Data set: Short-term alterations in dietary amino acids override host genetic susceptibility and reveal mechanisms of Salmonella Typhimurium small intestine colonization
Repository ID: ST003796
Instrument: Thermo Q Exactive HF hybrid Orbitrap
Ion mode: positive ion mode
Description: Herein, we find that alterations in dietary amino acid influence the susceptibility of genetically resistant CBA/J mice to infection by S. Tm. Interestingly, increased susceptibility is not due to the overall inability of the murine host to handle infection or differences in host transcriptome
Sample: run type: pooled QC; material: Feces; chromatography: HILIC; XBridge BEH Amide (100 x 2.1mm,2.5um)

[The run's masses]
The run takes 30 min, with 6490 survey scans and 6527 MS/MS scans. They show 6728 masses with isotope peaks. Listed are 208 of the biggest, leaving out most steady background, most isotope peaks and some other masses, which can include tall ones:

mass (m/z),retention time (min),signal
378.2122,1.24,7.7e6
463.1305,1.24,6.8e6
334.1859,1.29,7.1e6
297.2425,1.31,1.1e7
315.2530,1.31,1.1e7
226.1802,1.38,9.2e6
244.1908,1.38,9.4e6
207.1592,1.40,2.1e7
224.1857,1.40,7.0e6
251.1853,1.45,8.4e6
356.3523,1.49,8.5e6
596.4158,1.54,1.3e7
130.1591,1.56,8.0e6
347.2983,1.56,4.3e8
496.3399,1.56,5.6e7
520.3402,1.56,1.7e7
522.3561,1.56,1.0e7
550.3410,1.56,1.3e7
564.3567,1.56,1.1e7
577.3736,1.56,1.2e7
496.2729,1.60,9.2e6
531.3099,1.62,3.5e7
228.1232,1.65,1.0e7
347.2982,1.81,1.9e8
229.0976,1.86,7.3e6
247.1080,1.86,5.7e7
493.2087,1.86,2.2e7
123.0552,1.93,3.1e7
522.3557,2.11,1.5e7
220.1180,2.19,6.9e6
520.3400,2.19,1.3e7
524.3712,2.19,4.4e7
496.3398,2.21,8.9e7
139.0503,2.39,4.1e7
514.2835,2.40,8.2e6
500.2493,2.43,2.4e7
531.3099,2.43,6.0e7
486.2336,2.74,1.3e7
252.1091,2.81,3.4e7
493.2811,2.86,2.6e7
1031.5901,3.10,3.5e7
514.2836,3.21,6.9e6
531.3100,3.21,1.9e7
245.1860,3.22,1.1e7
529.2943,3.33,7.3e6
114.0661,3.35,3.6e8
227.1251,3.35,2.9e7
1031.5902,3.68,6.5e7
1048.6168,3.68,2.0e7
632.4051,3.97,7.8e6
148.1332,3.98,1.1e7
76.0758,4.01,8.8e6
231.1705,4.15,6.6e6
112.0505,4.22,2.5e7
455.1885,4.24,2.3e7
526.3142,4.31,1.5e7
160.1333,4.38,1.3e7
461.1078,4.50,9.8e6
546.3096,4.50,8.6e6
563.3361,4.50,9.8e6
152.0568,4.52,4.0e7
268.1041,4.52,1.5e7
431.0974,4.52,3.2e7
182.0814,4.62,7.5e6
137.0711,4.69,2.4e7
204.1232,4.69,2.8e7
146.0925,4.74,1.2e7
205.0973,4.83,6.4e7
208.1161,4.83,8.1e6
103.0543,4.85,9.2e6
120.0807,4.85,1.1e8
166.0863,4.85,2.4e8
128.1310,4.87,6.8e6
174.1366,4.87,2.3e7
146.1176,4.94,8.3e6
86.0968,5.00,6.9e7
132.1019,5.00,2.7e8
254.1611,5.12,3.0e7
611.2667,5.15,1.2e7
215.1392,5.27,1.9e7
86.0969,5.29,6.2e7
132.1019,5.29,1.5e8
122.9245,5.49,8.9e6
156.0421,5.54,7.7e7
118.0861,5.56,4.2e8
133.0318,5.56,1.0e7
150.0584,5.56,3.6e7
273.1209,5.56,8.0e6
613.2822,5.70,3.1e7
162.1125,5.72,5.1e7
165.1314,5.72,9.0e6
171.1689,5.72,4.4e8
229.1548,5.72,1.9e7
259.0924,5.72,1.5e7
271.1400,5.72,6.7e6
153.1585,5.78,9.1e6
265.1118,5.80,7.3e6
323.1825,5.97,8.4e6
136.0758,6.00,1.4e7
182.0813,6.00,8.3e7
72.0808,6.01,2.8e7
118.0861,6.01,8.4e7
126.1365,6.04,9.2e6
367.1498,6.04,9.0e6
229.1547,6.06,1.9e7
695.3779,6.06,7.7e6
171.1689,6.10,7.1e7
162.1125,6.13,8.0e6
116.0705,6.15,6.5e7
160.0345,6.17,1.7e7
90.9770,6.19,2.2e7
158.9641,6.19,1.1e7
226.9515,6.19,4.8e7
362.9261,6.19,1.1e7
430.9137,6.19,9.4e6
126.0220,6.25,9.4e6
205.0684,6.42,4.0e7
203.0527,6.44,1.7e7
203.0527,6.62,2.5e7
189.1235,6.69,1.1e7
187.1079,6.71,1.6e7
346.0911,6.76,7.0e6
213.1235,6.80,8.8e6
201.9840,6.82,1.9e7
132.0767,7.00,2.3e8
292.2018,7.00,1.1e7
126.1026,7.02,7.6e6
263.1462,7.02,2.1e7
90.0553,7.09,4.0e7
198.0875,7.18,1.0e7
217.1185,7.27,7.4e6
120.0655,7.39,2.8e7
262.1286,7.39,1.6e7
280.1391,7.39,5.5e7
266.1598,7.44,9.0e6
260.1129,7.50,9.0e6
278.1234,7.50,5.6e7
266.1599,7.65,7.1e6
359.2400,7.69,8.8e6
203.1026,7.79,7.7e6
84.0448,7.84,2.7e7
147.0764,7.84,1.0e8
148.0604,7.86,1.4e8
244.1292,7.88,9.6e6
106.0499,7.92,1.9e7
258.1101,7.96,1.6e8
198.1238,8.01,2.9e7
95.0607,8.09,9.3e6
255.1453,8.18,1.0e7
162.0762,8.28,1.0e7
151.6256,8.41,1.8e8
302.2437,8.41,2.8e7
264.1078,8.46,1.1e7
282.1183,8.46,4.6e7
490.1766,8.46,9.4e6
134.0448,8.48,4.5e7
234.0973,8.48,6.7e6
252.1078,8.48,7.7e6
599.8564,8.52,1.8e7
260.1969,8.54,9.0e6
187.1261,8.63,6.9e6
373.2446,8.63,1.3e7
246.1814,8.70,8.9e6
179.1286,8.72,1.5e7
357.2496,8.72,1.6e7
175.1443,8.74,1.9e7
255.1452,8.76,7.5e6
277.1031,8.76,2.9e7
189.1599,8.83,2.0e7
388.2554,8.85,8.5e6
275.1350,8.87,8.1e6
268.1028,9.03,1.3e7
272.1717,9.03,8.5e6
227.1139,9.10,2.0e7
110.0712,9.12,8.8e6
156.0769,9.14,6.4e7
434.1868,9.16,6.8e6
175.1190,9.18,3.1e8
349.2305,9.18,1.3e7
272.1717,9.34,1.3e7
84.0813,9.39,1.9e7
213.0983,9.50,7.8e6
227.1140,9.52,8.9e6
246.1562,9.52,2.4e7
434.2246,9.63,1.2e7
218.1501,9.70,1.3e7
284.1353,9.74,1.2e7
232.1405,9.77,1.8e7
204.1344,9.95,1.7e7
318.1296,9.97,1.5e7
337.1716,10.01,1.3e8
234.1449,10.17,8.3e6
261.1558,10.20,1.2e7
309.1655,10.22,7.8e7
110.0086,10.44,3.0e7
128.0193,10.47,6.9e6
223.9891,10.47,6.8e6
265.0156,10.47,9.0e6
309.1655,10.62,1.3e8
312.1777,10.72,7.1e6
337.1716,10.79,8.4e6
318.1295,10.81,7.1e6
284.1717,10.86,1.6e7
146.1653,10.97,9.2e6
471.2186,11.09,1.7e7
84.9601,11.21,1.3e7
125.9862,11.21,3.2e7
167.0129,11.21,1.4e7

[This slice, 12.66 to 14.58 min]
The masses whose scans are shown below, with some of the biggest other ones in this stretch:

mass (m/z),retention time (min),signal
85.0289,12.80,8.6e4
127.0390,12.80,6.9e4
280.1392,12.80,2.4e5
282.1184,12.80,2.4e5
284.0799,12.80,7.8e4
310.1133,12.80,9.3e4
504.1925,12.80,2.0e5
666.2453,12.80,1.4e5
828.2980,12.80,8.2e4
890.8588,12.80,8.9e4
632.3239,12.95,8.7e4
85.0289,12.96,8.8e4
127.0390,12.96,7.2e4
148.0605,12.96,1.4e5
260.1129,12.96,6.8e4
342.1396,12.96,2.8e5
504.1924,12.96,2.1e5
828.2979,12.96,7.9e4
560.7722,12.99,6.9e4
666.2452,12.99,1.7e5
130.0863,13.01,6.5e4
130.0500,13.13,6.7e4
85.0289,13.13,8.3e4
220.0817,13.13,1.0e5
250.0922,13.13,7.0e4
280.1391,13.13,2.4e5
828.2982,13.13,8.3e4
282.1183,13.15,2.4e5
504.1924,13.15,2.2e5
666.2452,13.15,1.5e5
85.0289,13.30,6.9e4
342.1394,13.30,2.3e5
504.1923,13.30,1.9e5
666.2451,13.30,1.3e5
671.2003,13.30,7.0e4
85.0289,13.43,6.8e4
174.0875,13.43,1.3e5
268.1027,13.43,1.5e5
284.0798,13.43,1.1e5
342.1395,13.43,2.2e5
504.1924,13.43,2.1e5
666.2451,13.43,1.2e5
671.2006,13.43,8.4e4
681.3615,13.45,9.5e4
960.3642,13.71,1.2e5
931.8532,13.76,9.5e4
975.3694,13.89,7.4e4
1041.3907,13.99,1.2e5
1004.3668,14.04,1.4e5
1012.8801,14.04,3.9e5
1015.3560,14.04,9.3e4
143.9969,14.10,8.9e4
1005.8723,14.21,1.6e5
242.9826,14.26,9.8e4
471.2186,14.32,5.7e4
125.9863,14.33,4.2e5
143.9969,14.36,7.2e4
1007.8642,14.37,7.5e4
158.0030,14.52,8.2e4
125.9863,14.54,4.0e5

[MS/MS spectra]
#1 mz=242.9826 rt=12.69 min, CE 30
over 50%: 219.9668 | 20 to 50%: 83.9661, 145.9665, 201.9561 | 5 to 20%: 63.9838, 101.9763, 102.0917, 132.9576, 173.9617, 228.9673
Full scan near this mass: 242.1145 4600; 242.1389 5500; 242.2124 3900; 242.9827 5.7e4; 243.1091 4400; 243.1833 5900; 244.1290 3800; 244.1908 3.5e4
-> Likely inorganic or metal-containing ion. Estimated probability 0.80.

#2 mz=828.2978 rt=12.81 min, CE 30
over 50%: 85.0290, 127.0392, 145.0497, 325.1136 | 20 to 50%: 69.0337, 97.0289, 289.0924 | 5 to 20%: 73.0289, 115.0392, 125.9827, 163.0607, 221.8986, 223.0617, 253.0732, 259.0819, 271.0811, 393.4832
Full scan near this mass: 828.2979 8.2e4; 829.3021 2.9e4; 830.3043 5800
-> C30H54NO25+; most likely C30H50O25 as [M+NH4]+. No structure assigned. Estimated probability 0.98.
Peaks:
m/z 325.1136 C12H21O10+
m/z 289.0924 C12H17O8+
m/z 271.0811 C12H15O7+
m/z 259.0819 C11H15O7+
m/z 163.0607 C6H11O5+
m/z 145.0497 C6H9O4+
m/z 127.0392 C6H7O3+
m/z 115.0392 C5H7O3+
m/z 97.0289 C5H5O2+
m/z 85.0290 C4H5O2+
m/z 73.0289 C3H5O2+
m/z 69.0337 C4H5O+

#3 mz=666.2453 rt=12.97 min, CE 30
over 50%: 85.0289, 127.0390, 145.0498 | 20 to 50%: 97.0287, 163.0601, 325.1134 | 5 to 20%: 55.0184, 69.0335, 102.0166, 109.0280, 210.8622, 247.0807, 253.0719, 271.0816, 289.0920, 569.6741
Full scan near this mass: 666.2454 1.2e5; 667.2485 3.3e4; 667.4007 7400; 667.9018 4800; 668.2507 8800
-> C24H44NO20+; most likely C24H40O20 as [M+NH4]+. No structure assigned. Estimated probability 0.99. Class: Organooxygen compounds.
Peaks:
m/z 325.1134 C12H21O10+
m/z 289.0920 C12H17O8+
m/z 271.0816 C12H15O7+
m/z 253.0719 C12H13O6+
m/z 247.0807 C10H15O7+
m/z 163.0601 C6H11O5+
m/z 145.0498 C6H9O4+
m/z 127.0390 C6H7O3+
m/z 109.0280 C6H5O2+
m/z 97.0287 C5H5O2+
m/z 85.0289 C4H5O2+
m/z 69.0335 C4H5O+
m/z 55.0184 C3H3O+
Structure candidates for C24H40O20 [M+NH4]+, most likely first:
Cyclotetraglucose, OCC1OC2OCC3OC(OC4C(O)C(CO)OC(OCC5OC(OC(C1O)C2O)C(O)C(O)C5O)C4O)C(O)C(O)C3O (7%)
OC1C2COC3OC(COC4OC(COC5OC(COC(O2)C(O)C1O)C(O)C(O)C5O)C(O)C(O)C4O)C(O)C(O)C3O (5%)
none of these (88%)

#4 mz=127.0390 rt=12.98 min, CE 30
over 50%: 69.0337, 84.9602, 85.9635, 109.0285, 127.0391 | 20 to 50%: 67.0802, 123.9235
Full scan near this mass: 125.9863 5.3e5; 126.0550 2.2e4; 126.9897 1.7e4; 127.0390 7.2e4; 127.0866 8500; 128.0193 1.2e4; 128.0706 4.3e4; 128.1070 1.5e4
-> Comes out with scan 3, which has this ion among its fragments, so it may be a piece broken off in the ion source. From this scan alone: Best ion formula, uncertain: C6H7O3+. Possibly formed in the source. Much of the strong signal is not assigned to this ion.

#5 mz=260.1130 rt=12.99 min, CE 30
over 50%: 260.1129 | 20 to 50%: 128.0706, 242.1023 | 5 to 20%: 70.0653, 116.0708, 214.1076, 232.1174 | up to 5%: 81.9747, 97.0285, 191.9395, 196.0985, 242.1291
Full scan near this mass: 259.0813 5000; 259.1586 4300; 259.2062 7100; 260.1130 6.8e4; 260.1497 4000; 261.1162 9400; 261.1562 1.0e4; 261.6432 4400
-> Composition C11H18NO6+; not identified further. Estimated probability 1.00. Class: Carboxylic acids and derivatives.
Peaks:
m/z 260.1129 precursor
m/z 242.1023 C11H16NO5+ (H2O lost)
m/z 232.1174 C10H18NO5+ (CO lost)
m/z 214.1076 C10H16NO4+ (CH2O2 lost)
m/z 128.0706 C6H10NO2+ (C5H8O4 lost)
m/z 116.0708 C5H10NO2+ (C6H8O4 lost)
m/z 97.0285 C5H5O2+ (C6H13NO4 lost)
m/z 70.0653 C4H8N+ (C7H10O6 lost)
Structure candidates for C11H19NO7 [M+H-H2O]+, most likely first:
O=C(CN1CCCC1C(=O)O)C(O)C(O)C(O)CO (34%)
N-(1-Deoxy-1-fructosyl)proline, O=C(O)C1CCCN1CC1(O)OC(CO)C(O)C1O (8%)
none of these (58%)

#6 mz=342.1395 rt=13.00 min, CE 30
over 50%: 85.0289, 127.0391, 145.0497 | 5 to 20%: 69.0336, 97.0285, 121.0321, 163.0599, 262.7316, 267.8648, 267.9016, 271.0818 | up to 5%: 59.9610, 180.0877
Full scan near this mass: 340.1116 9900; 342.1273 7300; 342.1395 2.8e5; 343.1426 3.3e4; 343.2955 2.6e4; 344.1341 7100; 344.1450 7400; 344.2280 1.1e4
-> C12H24NO10+; most likely C12H20O10 as [M+NH4]+. No structure assigned. Estimated probability 0.98.
Peaks:
m/z 271.0818 C12H15O7+
m/z 180.0877 C6H14NO5+ (C6H10O5 lost)
m/z 163.0599 C6H11O5+ (C6H13NO5 lost)
m/z 145.0497 C6H9O4+ (C6H15NO6 lost)
m/z 127.0391 C6H7O3+
m/z 97.0285 C5H5O2+
m/z 85.0289 C4H5O2+
m/z 69.0336 C4H5O+
Structure candidates for C12H20O10 [M+NH4]+, most likely first:
bis-fructose 2',1:2,1'-dianhydride, OCC1OC2(COC3(CO2)OC(CO)C(O)C3O)C(O)C1O (11%)
OCC1OC(O)C(O)C(O)C1OC1OC2COC(C2O)C1O (10%)
OCC1OC2OCC3(OCC(O)C(O)C3O)OC2C(O)C1O (10%)
OCC1OC2OC3C(OC(CO)C(O)C3O)OC2C(O)C1O (10%)
OCC1OC2OCC3(OC(CO)C(O)C3O)OC2C(O)C1O (9%)
none of these (50%)

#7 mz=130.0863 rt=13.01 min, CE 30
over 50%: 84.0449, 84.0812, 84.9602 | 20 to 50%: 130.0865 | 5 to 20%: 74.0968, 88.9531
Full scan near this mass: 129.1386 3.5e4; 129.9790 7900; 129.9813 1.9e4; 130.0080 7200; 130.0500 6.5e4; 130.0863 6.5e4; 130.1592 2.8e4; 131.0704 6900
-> C6H12NO2+; most likely C6H11NO2 as [M+H]+. No structure assigned. Estimated probability 0.74. The spectrum may be mixed.
Peaks:
m/z 130.0865 precursor
m/z 84.0812 C5H10N+ (CH2O2 lost)
m/z 84.0449 C4H6NO+ (C2H6O lost)
m/z 74.0968 C4H12N+ (C2O2 lost)
Structure candidates for C6H11NO2 [M+H]+, most likely first:
cycloleucine, NC1(C(=O)O)CCCC1 (34%)
none of these (66%)

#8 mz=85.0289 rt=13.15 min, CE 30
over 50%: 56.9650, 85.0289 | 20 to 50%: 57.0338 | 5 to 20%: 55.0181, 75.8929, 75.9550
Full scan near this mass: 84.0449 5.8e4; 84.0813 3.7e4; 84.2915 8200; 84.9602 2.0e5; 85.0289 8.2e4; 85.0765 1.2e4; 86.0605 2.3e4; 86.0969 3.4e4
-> Precursor loses CO to 57.0338. By mass alone: 57.0338 C3H5O+, 55.0181 C3H3O+. Formula: undetermined. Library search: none. The spectrum may be mixed.

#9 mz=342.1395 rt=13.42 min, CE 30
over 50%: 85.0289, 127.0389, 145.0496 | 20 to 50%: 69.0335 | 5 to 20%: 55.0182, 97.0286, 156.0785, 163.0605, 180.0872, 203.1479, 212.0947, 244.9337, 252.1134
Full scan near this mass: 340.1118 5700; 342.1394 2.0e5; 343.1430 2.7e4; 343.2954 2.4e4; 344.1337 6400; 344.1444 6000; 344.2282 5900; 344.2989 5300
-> C12H24NO10+; most likely C12H20O10 as [M+NH4]+. No structure assigned. Estimated probability 0.97.
Peaks:
m/z 180.0872 C6H14NO5+ (C6H10O5 lost)
m/z 163.0605 C6H11O5+ (C6H13NO5 lost)
m/z 145.0496 C6H9O4+ (C6H15NO6 lost)
m/z 127.0389 C6H7O3+
m/z 97.0286 C5H5O2+
m/z 85.0289 C4H5O2+
m/z 69.0335 C4H5O+
m/z 55.0182 C3H3O+
Structure candidates for C12H20O10 [M+NH4]+, most likely first:
bis-fructose 2',1:2,1'-dianhydride, OCC1OC2(COC3(CO2)OC(CO)C(O)C3O)C(O)C1O (11%)
OCC1OC(O)C(O)C(O)C1OC1OC2COC(C2O)C1O (10%)
OCC1OC2OCC3(OCC(O)C(O)C3O)OC2C(O)C1O (10%)
OCC1OC2OC3C(OC(CO)C(O)C3O)OC2C(O)C1O (10%)
OCC1OC2OCC3(OC(CO)C(O)C3O)OC2C(O)C1O (9%)
none of these (50%)

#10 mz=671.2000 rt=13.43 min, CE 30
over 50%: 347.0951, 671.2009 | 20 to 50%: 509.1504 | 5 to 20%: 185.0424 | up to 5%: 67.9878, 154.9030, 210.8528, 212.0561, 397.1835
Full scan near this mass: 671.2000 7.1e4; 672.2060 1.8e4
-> Appears at about the same time as scan 9, and together they fit one molecule, C12H20O10, as [M+NH4]+ there and [2M+Na]+ here. The ion is then C24H40NaO20+.
Peaks:
m/z 671.2009 precursor
m/z 509.1504 C20H29O15+
m/z 397.1835 C18H30NaO8+
m/z 347.0951 C12H20NaO10+
m/z 185.0424 C6H10NaO5+

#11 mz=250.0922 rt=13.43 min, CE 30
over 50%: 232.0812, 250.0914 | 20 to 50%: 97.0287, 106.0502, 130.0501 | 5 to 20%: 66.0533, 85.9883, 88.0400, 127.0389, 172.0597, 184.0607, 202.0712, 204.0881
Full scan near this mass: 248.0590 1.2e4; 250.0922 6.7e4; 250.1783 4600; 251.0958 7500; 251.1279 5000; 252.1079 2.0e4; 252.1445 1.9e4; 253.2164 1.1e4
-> Composition C9H16NO7+; not identified further. Estimated probability 1.00.
Peaks:
m/z 250.0914 precursor
m/z 232.0812 C9H14NO6+ (H2O lost)
m/z 202.0712 C8H12NO5+ (CH4O2 lost)
m/z 184.0607 C8H10NO4+
m/z 172.0597 C7H10NO4+ (C2H6O3 lost)
m/z 130.0501 C5H8NO3+ (C4H8O4 lost)
m/z 127.0389 C6H7O3+ (C3H9NO4 lost)
m/z 106.0502 C3H8NO3+ (C6H8O4 lost)
m/z 97.0287 C5H5O2+ (C4H11NO5 lost)
m/z 88.0400 C3H6NO2+ (C6H10O5 lost)
m/z 85.9883 C2NO3+ (C7H16O4 lost)

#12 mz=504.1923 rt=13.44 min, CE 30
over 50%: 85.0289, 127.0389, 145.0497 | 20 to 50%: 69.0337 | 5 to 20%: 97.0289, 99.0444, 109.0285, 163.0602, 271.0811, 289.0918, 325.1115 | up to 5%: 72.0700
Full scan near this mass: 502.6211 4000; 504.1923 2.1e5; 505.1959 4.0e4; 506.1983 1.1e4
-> C18H34NO15+; most likely C18H30O15 as [M+NH4]+. No structure assigned. Estimated probability 0.99. Class: Organooxygen compounds.
Peaks:
m/z 271.0811 C12H15O7+
m/z 163.0602 C6H11O5+
m/z 145.0497 C6H9O4+
m/z 127.0389 C6H7O3+
m/z 109.0285 C6H5O2+
m/z 99.0444 C5H7O2+
m/z 97.0289 C5H5O2+
m/z 85.0289 C4H5O2+
m/z 69.0337 C4H5O+

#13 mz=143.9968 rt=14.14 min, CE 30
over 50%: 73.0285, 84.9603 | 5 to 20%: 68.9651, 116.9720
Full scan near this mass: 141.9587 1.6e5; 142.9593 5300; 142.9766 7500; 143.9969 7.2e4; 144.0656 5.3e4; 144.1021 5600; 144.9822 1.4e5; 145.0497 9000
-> Likely inorganic or metal-containing ion. Estimated probability 0.65.

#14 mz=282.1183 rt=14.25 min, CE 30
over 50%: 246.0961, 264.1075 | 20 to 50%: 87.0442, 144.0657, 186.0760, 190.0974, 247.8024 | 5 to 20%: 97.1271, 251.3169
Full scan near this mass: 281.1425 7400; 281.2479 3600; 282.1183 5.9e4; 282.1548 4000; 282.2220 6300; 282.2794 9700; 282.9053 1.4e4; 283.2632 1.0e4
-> Composition C10H20NO8+; not identified further. This scan alone may not settle the call.

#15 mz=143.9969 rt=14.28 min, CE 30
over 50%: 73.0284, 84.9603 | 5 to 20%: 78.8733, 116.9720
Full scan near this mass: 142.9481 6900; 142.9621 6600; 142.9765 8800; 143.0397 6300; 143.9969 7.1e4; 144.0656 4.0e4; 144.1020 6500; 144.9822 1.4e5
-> Likely inorganic or metal-containing ion. Estimated probability 0.65.

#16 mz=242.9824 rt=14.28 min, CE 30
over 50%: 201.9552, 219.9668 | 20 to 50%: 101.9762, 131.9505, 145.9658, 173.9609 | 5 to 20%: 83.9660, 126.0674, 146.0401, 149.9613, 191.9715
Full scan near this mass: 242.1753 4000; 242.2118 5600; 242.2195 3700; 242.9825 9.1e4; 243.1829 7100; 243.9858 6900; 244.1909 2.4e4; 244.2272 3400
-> Likely inorganic or metal-containing ion. Estimated probability 0.80.

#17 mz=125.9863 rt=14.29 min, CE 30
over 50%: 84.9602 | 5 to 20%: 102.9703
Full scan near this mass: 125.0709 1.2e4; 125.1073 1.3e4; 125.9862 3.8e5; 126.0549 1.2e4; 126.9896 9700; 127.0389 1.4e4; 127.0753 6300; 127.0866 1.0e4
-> Reads as calcium adduct ion (CaC3H4NO2+). Estimated probability 0.65.

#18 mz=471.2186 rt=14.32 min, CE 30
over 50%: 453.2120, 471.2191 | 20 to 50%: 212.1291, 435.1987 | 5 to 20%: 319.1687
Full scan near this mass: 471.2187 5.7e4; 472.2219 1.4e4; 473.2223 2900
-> Best ion formula, uncertain: C18H35N2O12+. This scan alone may not settle the call.

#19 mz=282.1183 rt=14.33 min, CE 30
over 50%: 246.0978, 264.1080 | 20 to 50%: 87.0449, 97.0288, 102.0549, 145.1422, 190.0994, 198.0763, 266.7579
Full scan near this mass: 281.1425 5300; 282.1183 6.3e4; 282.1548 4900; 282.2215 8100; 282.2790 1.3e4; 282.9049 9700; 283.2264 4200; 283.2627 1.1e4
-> Best ion formula, uncertain: C10H20NO8+. Estimated probability 0.81.
Peaks:
m/z 264.1080 C10H18NO7+ (H2O lost)
m/z 246.0978 C10H16NO6+ (2 H2O lost)
m/z 198.0763 C9H12NO4+
m/z 102.0549 C4H8NO2+ (C6H12O6 lost)
m/z 97.0288 C5H5O2+
m/z 87.0449 C4H7O2+ (C6H13NO6 lost)
Structure candidates for C10H19NO8 [M+H]+, most likely first:
Pangamic Acid, CN(C)CC(=O)OCC(O)C(O)C(O)C(O)C(=O)O (17%)
CC(O)C(NCC(=O)C(O)C(O)C(O)CO)C(=O)O (5%)
none of these (78%)

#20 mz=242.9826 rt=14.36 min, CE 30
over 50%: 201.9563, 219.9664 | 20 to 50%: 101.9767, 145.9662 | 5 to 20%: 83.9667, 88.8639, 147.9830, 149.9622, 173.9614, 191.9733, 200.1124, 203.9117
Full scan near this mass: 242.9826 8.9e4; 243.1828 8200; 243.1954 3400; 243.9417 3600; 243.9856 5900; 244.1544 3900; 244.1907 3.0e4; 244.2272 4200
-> Likely inorganic or metal-containing ion. Estimated probability 0.80.

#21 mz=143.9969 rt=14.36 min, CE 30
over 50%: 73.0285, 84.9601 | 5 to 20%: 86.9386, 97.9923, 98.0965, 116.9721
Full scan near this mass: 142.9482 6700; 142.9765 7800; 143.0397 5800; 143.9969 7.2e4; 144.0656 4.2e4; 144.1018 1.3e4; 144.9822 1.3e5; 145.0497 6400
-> Precursor loses CH2O2 to 97.9923. Formula: undetermined. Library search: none.

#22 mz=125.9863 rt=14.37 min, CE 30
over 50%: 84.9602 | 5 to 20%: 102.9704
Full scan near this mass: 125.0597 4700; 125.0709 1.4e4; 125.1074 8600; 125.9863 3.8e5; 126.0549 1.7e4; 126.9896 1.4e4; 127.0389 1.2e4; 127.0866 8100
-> Reads as calcium adduct ion (CaC3H4NO2+). Estimated probability 0.65.

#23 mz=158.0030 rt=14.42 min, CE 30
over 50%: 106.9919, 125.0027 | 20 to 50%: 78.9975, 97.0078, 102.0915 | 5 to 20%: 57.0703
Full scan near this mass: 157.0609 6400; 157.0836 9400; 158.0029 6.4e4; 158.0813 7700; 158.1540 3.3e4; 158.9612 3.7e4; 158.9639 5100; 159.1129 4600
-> Formula: undetermined. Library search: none.

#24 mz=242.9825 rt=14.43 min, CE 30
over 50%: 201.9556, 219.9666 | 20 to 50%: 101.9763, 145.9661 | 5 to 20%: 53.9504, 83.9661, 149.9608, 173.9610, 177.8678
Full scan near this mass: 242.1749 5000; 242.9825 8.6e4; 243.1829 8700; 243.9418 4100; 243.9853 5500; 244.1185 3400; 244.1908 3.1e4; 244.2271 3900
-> Likely inorganic or metal-containing ion. Estimated probability 0.80.

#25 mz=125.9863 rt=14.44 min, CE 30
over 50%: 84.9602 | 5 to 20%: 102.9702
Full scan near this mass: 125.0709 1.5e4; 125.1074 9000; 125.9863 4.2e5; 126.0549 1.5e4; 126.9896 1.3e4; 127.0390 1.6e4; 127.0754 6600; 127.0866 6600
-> Reads as calcium adduct ion (CaC3H4NO2+). Estimated probability 0.65.

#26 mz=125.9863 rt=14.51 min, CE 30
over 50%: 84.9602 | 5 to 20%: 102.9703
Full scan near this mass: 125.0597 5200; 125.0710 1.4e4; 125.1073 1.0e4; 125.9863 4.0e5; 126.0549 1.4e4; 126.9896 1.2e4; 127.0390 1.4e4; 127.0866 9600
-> Reads as calcium adduct ion (CaC3H4NO2+). Estimated probability 0.65.

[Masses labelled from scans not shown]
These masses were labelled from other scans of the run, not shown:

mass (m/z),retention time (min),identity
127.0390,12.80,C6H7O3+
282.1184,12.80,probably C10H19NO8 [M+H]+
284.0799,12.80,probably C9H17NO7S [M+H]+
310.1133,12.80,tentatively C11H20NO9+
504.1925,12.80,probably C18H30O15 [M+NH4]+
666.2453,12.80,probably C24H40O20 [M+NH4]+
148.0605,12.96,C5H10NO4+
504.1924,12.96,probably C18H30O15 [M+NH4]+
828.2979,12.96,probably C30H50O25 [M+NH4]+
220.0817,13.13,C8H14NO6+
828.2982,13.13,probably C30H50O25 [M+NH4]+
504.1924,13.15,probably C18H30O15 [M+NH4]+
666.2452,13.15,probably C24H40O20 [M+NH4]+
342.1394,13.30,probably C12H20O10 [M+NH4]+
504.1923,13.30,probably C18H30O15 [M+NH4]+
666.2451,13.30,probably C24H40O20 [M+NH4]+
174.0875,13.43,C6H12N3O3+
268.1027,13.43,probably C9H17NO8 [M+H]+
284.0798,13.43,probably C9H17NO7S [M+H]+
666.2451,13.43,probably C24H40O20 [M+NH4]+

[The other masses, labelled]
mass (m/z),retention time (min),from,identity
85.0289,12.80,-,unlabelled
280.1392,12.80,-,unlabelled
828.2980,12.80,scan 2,probably C30H50O25 [M+NH4]+
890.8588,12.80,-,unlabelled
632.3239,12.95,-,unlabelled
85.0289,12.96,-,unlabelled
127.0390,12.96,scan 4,tentatively C6H7O3+ (the spectrum may be mixed)
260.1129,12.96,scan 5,C11H18NO6+
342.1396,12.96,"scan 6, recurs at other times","probably C12H20O10 [M+NH4]+ (perhaps background, or a peak's tail)"
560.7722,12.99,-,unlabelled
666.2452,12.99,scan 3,probably C24H40O20 [M+NH4]+
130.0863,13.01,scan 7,probably C6H11NO2 [M+H]+ (the spectrum may be mixed)
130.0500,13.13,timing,probably an in-source fragment of the molecule that gives 250.0922 (C9H16NO7+)
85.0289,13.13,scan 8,unlabelled
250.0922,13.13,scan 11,C9H16NO7+
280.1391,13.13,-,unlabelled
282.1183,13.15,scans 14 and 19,probably C10H20NO8+
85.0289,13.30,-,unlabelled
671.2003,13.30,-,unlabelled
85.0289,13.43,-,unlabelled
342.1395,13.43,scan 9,probably C12H20O10 [M+NH4]+
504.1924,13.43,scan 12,probably C18H30O15 [M+NH4]+
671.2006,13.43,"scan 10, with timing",probably [M+Na]+ of the molecule that gives 666.2451 (C24H40O20)
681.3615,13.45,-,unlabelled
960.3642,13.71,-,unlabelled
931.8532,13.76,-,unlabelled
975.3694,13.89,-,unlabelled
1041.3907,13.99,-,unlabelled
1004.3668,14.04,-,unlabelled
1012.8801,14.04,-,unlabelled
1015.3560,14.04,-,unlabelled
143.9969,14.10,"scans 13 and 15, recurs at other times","probably an inorganic or metal-containing ion (perhaps background, or a peak's tail)"
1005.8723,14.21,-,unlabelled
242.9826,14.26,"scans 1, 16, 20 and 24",probably an inorganic or metal-containing ion
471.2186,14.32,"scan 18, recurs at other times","tentatively C18H35N2O12+ (perhaps background, or a peak's tail)"
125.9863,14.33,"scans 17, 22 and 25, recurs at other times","probably a calcium adduct ion (perhaps background, or a peak's tail)"
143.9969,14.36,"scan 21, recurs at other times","unlabelled (perhaps background, or a peak's tail)"
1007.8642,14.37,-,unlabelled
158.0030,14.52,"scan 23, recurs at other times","unlabelled (perhaps background, or a peak's tail)"
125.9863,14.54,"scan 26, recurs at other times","probably a calcium adduct ion (perhaps background, or a peak's tail)"

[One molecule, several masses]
- At 13.43 min, 2 masses probably come from one molecule, C24H40O20: 666.2451 [M+NH4]+ and 671.2006 [M+Na]+.